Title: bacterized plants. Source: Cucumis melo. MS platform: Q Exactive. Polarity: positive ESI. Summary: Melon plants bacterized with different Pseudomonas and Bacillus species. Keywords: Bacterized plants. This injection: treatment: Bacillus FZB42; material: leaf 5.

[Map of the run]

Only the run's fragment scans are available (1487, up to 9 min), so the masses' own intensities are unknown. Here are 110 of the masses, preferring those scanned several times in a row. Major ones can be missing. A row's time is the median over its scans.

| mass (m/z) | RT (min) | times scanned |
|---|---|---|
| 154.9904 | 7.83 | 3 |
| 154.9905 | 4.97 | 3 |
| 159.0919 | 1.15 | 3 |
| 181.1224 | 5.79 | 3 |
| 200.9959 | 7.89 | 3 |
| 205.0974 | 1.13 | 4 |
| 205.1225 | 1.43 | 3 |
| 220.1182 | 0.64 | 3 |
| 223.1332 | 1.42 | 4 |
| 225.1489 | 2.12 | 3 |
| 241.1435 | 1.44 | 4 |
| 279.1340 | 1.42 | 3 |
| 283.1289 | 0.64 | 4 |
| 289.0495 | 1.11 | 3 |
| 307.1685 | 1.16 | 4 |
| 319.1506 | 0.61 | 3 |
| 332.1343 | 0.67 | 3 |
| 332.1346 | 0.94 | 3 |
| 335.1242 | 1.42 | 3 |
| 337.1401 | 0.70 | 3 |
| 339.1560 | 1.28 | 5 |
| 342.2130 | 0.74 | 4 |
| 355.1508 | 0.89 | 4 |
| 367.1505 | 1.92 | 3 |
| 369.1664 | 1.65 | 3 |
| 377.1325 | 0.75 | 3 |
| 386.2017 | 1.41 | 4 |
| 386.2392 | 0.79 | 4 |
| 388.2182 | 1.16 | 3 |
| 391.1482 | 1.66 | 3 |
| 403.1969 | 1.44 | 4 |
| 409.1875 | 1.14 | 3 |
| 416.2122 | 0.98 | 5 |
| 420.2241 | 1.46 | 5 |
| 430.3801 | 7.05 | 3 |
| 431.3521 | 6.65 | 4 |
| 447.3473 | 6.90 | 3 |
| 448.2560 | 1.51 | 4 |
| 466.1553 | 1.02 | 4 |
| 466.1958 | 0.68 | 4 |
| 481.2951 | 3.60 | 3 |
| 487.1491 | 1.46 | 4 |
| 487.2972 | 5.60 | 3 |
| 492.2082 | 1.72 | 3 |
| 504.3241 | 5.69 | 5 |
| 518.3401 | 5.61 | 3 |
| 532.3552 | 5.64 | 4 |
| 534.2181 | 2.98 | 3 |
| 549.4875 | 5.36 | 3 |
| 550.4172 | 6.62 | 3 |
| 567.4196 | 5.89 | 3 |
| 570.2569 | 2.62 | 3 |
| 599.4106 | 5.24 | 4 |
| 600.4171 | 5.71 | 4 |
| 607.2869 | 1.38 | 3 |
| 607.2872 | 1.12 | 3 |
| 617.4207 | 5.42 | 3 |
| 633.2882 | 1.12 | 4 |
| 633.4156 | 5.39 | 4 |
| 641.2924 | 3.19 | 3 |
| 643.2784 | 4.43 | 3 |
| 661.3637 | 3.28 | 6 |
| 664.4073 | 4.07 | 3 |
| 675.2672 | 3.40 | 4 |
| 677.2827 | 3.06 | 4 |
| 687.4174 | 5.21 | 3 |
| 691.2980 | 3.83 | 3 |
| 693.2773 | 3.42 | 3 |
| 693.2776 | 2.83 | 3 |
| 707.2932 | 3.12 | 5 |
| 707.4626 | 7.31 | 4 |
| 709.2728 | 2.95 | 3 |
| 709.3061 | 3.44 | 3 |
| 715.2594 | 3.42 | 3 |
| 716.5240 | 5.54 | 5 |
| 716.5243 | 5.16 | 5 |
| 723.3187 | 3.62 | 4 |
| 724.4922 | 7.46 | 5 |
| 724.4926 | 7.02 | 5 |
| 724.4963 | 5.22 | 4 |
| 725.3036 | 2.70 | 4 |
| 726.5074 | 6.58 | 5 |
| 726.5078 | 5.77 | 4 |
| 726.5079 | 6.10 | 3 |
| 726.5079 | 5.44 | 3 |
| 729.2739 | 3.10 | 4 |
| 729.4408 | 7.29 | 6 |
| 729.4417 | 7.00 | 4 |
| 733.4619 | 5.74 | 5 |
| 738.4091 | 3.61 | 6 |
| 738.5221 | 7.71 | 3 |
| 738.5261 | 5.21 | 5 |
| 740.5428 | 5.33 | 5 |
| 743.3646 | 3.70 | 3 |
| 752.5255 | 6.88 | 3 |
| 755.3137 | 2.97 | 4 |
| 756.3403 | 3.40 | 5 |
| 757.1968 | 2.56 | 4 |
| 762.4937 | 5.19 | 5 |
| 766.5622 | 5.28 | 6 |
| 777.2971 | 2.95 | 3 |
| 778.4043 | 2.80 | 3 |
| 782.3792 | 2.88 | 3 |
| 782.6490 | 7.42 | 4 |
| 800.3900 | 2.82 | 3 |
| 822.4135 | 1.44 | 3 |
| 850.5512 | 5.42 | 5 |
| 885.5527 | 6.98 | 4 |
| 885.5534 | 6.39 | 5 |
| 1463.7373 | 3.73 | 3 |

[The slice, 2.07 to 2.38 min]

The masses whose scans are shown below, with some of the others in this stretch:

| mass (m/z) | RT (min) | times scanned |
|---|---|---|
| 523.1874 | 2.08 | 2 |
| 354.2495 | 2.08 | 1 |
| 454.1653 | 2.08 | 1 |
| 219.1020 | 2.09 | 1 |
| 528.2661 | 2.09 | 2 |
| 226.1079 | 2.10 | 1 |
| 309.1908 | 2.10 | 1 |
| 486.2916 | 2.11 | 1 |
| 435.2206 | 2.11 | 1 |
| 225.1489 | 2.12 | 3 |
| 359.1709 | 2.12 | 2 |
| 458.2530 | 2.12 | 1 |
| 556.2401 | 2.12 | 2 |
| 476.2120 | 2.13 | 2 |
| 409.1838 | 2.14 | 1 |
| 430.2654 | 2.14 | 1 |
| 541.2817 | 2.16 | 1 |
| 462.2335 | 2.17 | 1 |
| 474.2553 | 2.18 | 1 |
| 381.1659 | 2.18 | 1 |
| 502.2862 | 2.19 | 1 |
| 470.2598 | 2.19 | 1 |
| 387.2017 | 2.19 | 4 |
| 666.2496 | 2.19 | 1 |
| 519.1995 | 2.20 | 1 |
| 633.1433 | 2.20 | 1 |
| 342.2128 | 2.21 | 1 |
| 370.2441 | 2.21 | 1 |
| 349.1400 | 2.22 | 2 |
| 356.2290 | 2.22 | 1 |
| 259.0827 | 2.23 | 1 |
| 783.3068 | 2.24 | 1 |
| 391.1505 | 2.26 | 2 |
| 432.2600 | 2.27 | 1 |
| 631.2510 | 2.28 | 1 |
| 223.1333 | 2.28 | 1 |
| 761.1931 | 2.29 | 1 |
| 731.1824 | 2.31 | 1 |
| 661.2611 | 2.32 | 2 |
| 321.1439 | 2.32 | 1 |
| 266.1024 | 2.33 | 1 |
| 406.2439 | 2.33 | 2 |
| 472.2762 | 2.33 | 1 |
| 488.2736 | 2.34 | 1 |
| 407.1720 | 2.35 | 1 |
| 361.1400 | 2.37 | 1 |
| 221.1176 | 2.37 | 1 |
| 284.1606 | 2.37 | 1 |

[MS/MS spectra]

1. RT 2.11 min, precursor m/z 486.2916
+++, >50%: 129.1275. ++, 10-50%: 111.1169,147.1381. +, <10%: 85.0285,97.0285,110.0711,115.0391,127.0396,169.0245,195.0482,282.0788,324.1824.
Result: Likely formula C21H40O11 ([M+NH4]+, ion C21H44NO11+).
Peaks: 85.0285 C4H5O2+; 97.0285 C5H5O2+; 111.1169 C8H15+; 129.1275 C8H17O+; 147.1381 C8H19O2+

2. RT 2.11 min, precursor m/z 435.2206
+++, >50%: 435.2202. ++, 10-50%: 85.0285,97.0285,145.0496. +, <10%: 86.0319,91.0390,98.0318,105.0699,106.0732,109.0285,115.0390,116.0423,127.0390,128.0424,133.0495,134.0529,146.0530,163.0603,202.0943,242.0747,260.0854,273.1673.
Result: Likely formula C18H36O10 ([M+Na]+, ion C18H36NaO10+). Class: Organooxygen compounds. Another ion of the same compound would help confirm this.
Peaks: 85.0285 C4H5O2+; 91.0390 C3H7O3+; 97.0285 C5H5O2+; 105.0699 C8H9+; 109.0285 C6H5O2+; 115.0390 C5H7O3+; 127.0390 C6H7O3+; 133.0495 C5H9O4+; 145.0496 C6H9O4+; 163.0603 C6H11O5+; 273.1673 C12H26NaO5+; 435.2202 C18H36NaO10+ (precursor)

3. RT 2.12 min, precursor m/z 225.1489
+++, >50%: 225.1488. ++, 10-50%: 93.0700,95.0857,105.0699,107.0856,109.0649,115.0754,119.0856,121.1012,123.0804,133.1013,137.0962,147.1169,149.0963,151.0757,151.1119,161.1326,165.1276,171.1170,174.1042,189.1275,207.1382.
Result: The ion is C13H21O3+.
Peaks: 93.0700 C7H9+; 95.0857 C7H11+; 105.0699 C8H9+; 107.0856 C8H11+; 109.0649 C7H9O+; 115.0754 C6H11O2+; 119.0856 C9H11+; 121.1012 C9H13+; 123.0804 C8H11O+; 133.1013 C10H13+ loss of C3H8O3; 137.0962 C9H13O+ loss of C4H8O2; 147.1169 C11H15+ loss of C2H6O3; 149.0963 C10H13O+ loss of C3H8O2; 151.0757 C9H11O2+ loss of C4H10O; 151.1119 C10H15O+ loss of C3H6O2; 161.1326 C12H17+ loss of CH2O2 + H2O; 165.1276 C11H17O+ loss of C2H4O2; 171.1170 C13H15+ loss of 3 H2O; 174.1042 C12H14O+•; 189.1275 C13H17O+ loss of 2 H2O; 207.1382 C13H19O2+ loss of H2O; 225.1488 C13H21O3+ (precursor)

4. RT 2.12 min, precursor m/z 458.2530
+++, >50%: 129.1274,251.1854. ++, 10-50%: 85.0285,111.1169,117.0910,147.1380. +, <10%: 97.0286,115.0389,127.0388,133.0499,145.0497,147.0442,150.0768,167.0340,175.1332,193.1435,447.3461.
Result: Small ions: 147.1380 C8H19O2+, 145.0497 C6H9O4+, 133.0499 C5H9O4+, 129.1274 C8H17O+, 127.0388 C6H7O3+, 117.0910 C6H13O2+, 115.0389 C5H7O3+, 111.1169 C8H15+, 97.0286 C5H5O2+, 85.0285 C4H5O2+. Candidate ion formulas, none certain: C26H36NO6+, score 0.17. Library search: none.

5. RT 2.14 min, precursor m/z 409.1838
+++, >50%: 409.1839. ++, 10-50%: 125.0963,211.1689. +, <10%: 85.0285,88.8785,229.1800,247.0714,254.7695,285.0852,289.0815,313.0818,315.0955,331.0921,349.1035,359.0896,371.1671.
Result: Likely formula C19H30O8 ([M+Na]+, ion C19H30NaO8+). Another ion of the same compound would help confirm this.
Peaks: 85.0285 C4H5O2+; 125.0963 C8H13O+; 211.1689 C13H23O2+; 229.1800 C13H25O3+; 371.1671 C16H28NaO8+ loss of C3H2; 409.1839 C19H30NaO8+ (precursor)

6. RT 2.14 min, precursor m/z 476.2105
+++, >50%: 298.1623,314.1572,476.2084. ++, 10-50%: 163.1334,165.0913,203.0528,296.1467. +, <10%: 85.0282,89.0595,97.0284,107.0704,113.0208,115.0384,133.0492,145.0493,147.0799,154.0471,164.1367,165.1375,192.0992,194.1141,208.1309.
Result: Likely formula C19H35NO11 ([M+Na]+, ion C19H35NNaO11+).
Peaks: 85.0282 C4H5O2+; 89.0595 C4H9O2+; 97.0284 C5H5O2+; 107.0704 C4H11O3+; 113.0208 C3H6NaO3+; 115.0384 C5H7O3+; 133.0492 C5H9O4+; 145.0493 C6H9O4+; 147.0799 C10H11O+; 154.0471 C5H9NNaO3+; 163.1334 C8H19O3+; 165.0913 C10H13O2+; 203.0528 C6H12NaO6+; 208.1309 C10H19NNaO2+; 296.1467 C13H23NNaO5+; 298.1623 C13H25NNaO5+; 314.1572 C13H25NNaO6+; 476.2084 C19H35NNaO11+ (precursor)

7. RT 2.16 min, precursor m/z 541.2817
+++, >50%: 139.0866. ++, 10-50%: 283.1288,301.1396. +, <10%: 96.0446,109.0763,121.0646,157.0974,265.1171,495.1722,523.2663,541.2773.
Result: Small ions: 157.0974 C7H13N2O2+, 139.0866 C7H11N2O+. No confident formula. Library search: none.

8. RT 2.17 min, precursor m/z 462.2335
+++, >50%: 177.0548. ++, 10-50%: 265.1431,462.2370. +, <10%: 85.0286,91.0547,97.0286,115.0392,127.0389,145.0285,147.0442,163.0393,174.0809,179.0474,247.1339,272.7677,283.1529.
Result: Best ion formula, uncertain: C21H36NO10+.
Peaks: 85.0286 C4H5O2+; 91.0547 C7H7+; 97.0286 C5H5O2+; 115.0392 C5H7O3+; 127.0389 C6H7O3+; 145.0285 C9H5O2+; 147.0442 C9H7O2+; 163.0393 C9H7O3+; 177.0548 C10H9O3+; 247.1339 C15H19O3+; 265.1431 C15H21O4+; 462.2370 C21H36NO10+ (precursor)

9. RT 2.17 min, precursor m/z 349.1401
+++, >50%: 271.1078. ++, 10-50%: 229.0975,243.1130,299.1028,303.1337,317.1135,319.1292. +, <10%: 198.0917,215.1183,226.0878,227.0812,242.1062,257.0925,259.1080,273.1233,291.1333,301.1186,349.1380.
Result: Likely formula C17H20N2O6 ([M+H]+, ion C17H21N2O6+).
Peaks: 198.0917 C13H12NO+; 215.1183 C13H15N2O+; 229.0975 C13H13N2O2+; 243.1130 C14H15N2O2+; 257.0925 C14H13N2O3+ loss of C3H8O3; 259.1080 C14H15N2O3+ loss of C3H6O3; 271.1078 C15H15N2O3+ loss of C2H6O3; 273.1233 C15H17N2O3+ loss of C2H4O3; 299.1028 C16H15N2O4+; 301.1186 C16H17N2O4+ loss of CH4O2; 303.1337 C16H19N2O4+ loss of CH2O2; 317.1135 C16H17N2O5+ loss of CH4O; 319.1292 C16H19N2O5+ loss of CH2O; 349.1380 C17H21N2O6+ (precursor)

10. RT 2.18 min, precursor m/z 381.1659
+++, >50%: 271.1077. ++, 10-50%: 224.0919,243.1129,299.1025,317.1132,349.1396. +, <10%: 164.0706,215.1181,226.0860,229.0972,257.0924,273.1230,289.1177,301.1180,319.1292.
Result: Best ion formula, uncertain: C18H25N2O7+. A better scan would help confirm this.
Peaks: 164.0706 C9H10NO2+; 215.1181 C13H15N2O+; 224.0919 C11H14NO4+; 229.0972 C13H13N2O2+; 243.1129 C14H15N2O2+; 271.1077 C15H15N2O3+; 273.1230 C15H17N2O3+; 299.1025 C16H15N2O4+; 317.1132 C16H17N2O5+; 319.1292 C16H19N2O5+ loss of C2H6O2; 349.1396 C17H21N2O6+ loss of CH4O

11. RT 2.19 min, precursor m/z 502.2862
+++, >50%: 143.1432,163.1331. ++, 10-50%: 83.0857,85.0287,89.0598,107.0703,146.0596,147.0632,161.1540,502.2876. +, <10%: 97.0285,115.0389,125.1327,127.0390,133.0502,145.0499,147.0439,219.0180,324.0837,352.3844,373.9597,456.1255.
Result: Best ion formula, uncertain: C21H44NO12+.
Peaks: 83.0857 C6H11+; 85.0287 C4H5O2+; 89.0598 C4H9O2+; 97.0285 C5H5O2+; 107.0703 C4H11O3+; 115.0389 C5H7O3+; 125.1327 C9H17+; 127.0390 C6H7O3+; 133.0502 C5H9O4+; 143.1432 C9H19O+; 145.0499 C6H9O4+; 147.0439 C9H7O2+; 161.1540 C9H21O2+; 163.1331 C8H19O3+; 502.2876 C21H44NO12+ (precursor)

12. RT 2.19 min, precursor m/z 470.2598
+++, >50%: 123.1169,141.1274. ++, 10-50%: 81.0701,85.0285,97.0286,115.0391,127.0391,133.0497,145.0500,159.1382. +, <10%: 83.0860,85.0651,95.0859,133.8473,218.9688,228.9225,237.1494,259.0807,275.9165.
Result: Best ion formula, uncertain: C20H40NO11+.
Peaks: 81.0701 C6H9+; 83.0860 C6H11+; 85.0285 C4H5O2+; 85.0651 C5H9O+; 95.0859 C7H11+; 97.0286 C5H5O2+; 115.0391 C5H7O3+; 123.1169 C9H15+; 127.0391 C6H7O3+; 133.0497 C5H9O4+; 141.1274 C9H17O+; 145.0500 C6H9O4+; 159.1382 C9H19O2+

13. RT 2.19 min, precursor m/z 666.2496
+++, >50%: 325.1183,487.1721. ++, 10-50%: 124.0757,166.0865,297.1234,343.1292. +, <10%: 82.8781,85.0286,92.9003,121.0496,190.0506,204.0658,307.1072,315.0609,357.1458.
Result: Small ions: 166.0865 C9H12NO2+, 124.0757 C7H10NO+. No confident formula. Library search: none.

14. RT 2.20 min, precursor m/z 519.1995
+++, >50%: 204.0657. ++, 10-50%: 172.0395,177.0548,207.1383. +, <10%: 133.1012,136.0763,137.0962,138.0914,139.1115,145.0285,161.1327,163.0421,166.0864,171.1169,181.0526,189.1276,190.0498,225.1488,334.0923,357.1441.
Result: Best ion formula, uncertain: C25H31N2O10+. Another ion of the same compound would help confirm this.
Peaks: 133.1012 C10H13+; 139.1115 C9H15O+; 145.0285 C9H5O2+; 166.0864 C9H12NO2+; 172.0395 C10H6NO2+; 177.0548 C10H9O3+; 189.1276 C13H17O+; 204.0657 C11H10NO3+; 207.1383 C13H19O2+; 225.1488 C13H21O3+; 357.1441 C19H21N2O5+

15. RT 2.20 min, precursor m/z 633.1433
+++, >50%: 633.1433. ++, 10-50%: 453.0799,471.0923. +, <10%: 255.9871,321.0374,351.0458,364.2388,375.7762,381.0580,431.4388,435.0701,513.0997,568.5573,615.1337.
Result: Tentatively Lutonarin, O=c1cc(-c2ccc(O)c(O)c2)oc2cc(OC3OC(CO)C(O)C(O)C3O)c(C3OC(CO)C(O)C(O)C3O)c(O)c12 or a related isomer (C27H30O16, [M+Na]+). Class: Flavonoids.
Ranked candidates for C27H30O16 [M+Na]+: Lutonarin, O=c1cc(-c2ccc(O)c(O)c2)oc2cc(OC3OC(CO)C(O)C(O)C3O)c(C3OC(CO)C(O)C(O)C3O)c(O)c12 (0.20); Meloside L, O=c1cc(-c2ccc(O)c(O)c2)oc2cc(O)c(C3OC(CO)C(O)C(O)C3OC3OC(CO)C(O)C(O)C3O)c(O)c12 (0.06); 2''-O-Galactopyranosylorientin, O=c1cc(-c2ccc(O)c(O)c2)oc2c(C3OC(CO)C(O)C(O)C3OC3OC(CO)C(O)C(O)C3O)c(O)cc(O)c12 (0.04); other (0.70)
Peaks: 321.0374 C16H10NaO6+; 381.0580 C18H14NaO8+; 435.0701 C21H16NaO9+; 453.0799 C21H18NaO10+; 471.0923 C23H19O11+; 513.0997 C23H22NaO12+; 615.1337 C27H28NaO15+ loss of H2O; 633.1433 C27H30NaO16+ (precursor)

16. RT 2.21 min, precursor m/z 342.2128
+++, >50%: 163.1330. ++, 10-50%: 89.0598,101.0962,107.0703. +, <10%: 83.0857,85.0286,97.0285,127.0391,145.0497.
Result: Likely CCCCOCCOCCOC1OC(CO)C(O)C(O)C1O or a close isomer (C14H28O8, [M+NH4]+). Class: Organooxygen compounds.
Peaks: 85.0286 C4H5O2+; 89.0598 C4H9O2+; 101.0962 C6H13O+; 107.0703 C4H11O3+; 163.1330 C8H19O3+

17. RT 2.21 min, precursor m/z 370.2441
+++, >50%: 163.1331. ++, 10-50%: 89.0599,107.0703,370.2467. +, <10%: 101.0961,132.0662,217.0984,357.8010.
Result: Candidate ion formulas, none certain: C16H36NO8+, score 0.87. Top candidate: [M+NH4]+ of C16H32O8. Under C16H36NO8+: assigned ions: 163.1331 C8H19O3+, 107.0703 C4H11O3+, 101.0961 C6H13O+, 89.0599 C4H9O2+. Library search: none.

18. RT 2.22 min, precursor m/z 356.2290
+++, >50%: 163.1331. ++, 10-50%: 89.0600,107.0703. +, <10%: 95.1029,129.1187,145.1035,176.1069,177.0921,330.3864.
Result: Best ion formula, uncertain: C15H34NO8+.
Peaks: 89.0600 C4H9O2+; 107.0703 C4H11O3+; 163.1331 C8H19O3+; 176.1069 C11H14NO+; 177.0921 C11H13O2+

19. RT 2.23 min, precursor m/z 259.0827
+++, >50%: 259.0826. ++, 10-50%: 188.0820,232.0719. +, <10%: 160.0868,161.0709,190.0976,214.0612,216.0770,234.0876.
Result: Likely formula C12H10N4O3 ([M+H]+, ion C12H11N4O3+). Class: Pteridines and derivatives.
Ranked candidates for C12H10N4O3 [M+H]+: 8-methoxy-7-methyl-1H-benzo[g]pteridine-2,4-dione, COc1cc2nc3[nH]c(=O)[nH]c(=O)c3nc2cc1C (0.09); 11-hydroxylumichrome, Cc1cc2nc3[nH]c(=O)[nH]c(=O)c3nc2cc1CO (0.07); other (0.84)
Peaks: 161.0709 C9H9N2O+ loss of C3H2N2O2; 188.0820 C10H10N3O+ loss of C2HNO2; 214.0612 C11H8N3O2+ loss of CH3NO; 216.0770 C11H10N3O2+ loss of HNCO; 232.0719 C11H10N3O3+ loss of HCN; 259.0826 C12H11N4O3+ (precursor)

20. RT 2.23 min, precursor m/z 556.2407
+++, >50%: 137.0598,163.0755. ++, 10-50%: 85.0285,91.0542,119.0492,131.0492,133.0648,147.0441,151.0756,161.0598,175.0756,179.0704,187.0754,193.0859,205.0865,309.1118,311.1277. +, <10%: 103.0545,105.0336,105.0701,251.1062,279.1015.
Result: Tentatively COc1cc(C(OC2OC(CO)C(O)C(O)C2O)C(CO)Oc2ccc(C=CCO)cc2OC)ccc1O or a related isomer (C26H34O12, [M+NH4]+).
Peaks: 85.0285 C4H5O2+; 91.0542 C7H7+; 103.0545 C8H7+; 105.0336 C7H5O+; 105.0701 C8H9+; 119.0492 C8H7O+; 131.0492 C9H7O+; 133.0648 C9H9O+; 137.0598 C8H9O2+; 147.0441 C9H7O2+; 151.0756 C9H11O2+; 161.0598 C10H9O2+; 163.0755 C10H11O2+; 175.0756 C11H11O2+; 179.0704 C10H11O3+; 187.0754 C12H11O2+; 193.0859 C11H13O3+; 205.0865 C12H13O3+; 251.1062 C17H15O2+; 279.1015 C18H15O3+

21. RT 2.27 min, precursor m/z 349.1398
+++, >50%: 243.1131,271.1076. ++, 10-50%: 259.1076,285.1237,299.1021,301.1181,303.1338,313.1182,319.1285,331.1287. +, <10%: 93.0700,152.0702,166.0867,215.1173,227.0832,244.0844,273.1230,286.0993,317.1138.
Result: The ion is C17H21N2O6+.
Peaks: 93.0700 C7H9+; 152.0702 C8H10NO2+; 166.0867 C9H12NO2+; 215.1173 C13H15N2O+; 243.1131 C14H15N2O2+; 259.1076 C14H15N2O3+ loss of C3H6O3; 271.1076 C15H15N2O3+ loss of C2H6O3; 273.1230 C15H17N2O3+ loss of C2H4O3; 285.1237 C16H17N2O3+ loss of CH2O2 + H2O; 299.1021 C16H15N2O4+; 301.1181 C16H17N2O4+ loss of CH4O2; 303.1338 C16H19N2O4+ loss of CH2O2; 313.1182 C17H17N2O4+ loss of 2 H2O; 317.1138 C16H17N2O5+ loss of CH4O; 319.1285 C16H19N2O5+ loss of CH2O; 331.1287 C17H19N2O5+ loss of H2O

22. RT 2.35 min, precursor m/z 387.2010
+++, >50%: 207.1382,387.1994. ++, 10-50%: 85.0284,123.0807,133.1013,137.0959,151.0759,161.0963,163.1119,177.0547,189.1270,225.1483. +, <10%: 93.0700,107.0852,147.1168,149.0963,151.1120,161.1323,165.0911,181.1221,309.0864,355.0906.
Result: This mass peaks at the same time as that of scan 5, and together they fit one molecule, C19H30O8, as [M+Na]+ there and [M+H]+ here. So this ion is probably C19H31O8+.
Peaks: 85.0284 C4H5O2+; 93.0700 C7H9+; 107.0852 C8H11+; 123.0807 C8H11O+; 133.1013 C10H13+; 137.0959 C9H13O+; 147.1168 C11H15+; 149.0963 C10H13O+; 151.0759 C9H11O2+; 151.1120 C10H15O+; 161.0963 C11H13O+; 161.1323 C12H17+; 163.1119 C11H15O+; 165.0911 C10H13O2+; 177.0547 C10H9O3+; 181.1221 C11H17O2+; 189.1270 C13H17O+; 207.1382 C13H19O2+; 225.1483 C13H21O3+; 387.1994 C19H31O8+ (precursor)

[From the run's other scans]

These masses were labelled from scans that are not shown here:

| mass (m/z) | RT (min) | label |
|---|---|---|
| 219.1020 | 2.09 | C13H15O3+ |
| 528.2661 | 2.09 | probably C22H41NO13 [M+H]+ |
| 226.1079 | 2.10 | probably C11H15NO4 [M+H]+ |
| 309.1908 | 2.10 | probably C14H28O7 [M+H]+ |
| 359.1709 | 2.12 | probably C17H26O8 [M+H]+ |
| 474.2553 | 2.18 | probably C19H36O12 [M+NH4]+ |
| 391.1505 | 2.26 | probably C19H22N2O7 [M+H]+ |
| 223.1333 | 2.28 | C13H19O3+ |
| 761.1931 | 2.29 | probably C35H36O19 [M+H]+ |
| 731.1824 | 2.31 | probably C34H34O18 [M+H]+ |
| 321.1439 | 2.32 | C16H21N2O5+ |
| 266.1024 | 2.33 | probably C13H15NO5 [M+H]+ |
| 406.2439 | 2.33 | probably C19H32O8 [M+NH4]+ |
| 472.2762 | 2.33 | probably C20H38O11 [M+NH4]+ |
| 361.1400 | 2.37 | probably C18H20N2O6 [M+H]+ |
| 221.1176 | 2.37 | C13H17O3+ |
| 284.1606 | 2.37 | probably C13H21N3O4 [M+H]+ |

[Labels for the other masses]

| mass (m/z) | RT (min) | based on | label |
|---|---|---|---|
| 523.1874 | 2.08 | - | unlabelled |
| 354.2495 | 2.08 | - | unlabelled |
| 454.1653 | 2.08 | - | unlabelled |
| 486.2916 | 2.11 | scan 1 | probably C21H40O11 [M+NH4]+ |
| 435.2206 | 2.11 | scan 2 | probably C18H36O10 [M+Na]+ |
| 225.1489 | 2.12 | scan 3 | C13H21O3+ |
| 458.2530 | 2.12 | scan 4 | unlabelled |
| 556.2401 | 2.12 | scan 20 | tentatively COc1cc(C(OC2OC(CO)C(O)C(O)C2O)C(CO)Oc2ccc(C=CCO)cc2OC)ccc1O or an isomer, C26H34O12 [M+NH4]+ |
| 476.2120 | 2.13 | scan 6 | probably C19H35NO11 [M+Na]+ |
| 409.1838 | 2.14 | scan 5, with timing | probably [M+Na]+ of the molecule that gives 387.2017 (C19H30O8) |
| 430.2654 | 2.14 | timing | probably [M+NH4]+ of the molecule that gives 435.2206 (C18H36O10) |
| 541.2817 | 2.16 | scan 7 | unlabelled |
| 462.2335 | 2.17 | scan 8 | tentatively C21H36NO10+ |
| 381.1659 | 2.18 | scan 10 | tentatively C18H25N2O7+ |
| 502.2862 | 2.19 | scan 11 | tentatively C21H44NO12+ |
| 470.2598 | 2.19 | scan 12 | tentatively C20H40NO11+ |
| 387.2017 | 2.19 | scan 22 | probably C19H30O8 [M+H]+ |
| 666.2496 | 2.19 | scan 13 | unlabelled |
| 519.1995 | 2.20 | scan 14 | tentatively C25H31N2O10+ |
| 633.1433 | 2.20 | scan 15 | tentatively Lutonarin or an isomer, C27H30O16 [M+Na]+ |
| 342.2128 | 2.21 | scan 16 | likely CCCCOCCOCCOC1OC(CO)C(O)C(O)C1O or an isomer, C14H28O8 [M+NH4]+, usually a lab contaminant |
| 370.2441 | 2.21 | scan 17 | unlabelled |
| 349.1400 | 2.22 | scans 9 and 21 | probably C17H20N2O6 [M+H]+ |
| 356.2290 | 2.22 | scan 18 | tentatively C15H34NO8+ |
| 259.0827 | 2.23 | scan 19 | probably C12H10N4O3 [M+H]+ |
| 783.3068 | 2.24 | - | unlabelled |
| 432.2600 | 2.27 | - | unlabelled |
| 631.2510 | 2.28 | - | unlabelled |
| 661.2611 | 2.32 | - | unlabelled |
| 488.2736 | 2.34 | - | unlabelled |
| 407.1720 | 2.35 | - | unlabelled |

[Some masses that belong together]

- At 2.11 min, 2 masses probably come from one molecule, C18H36O10: 435.2206 [M+Na]+ and 430.2654 [M+NH4]+.
- At 2.19 min, 2 masses probably come from one molecule, C19H30O8: 387.2017 [M+H]+ and 409.1838 [M+Na]+.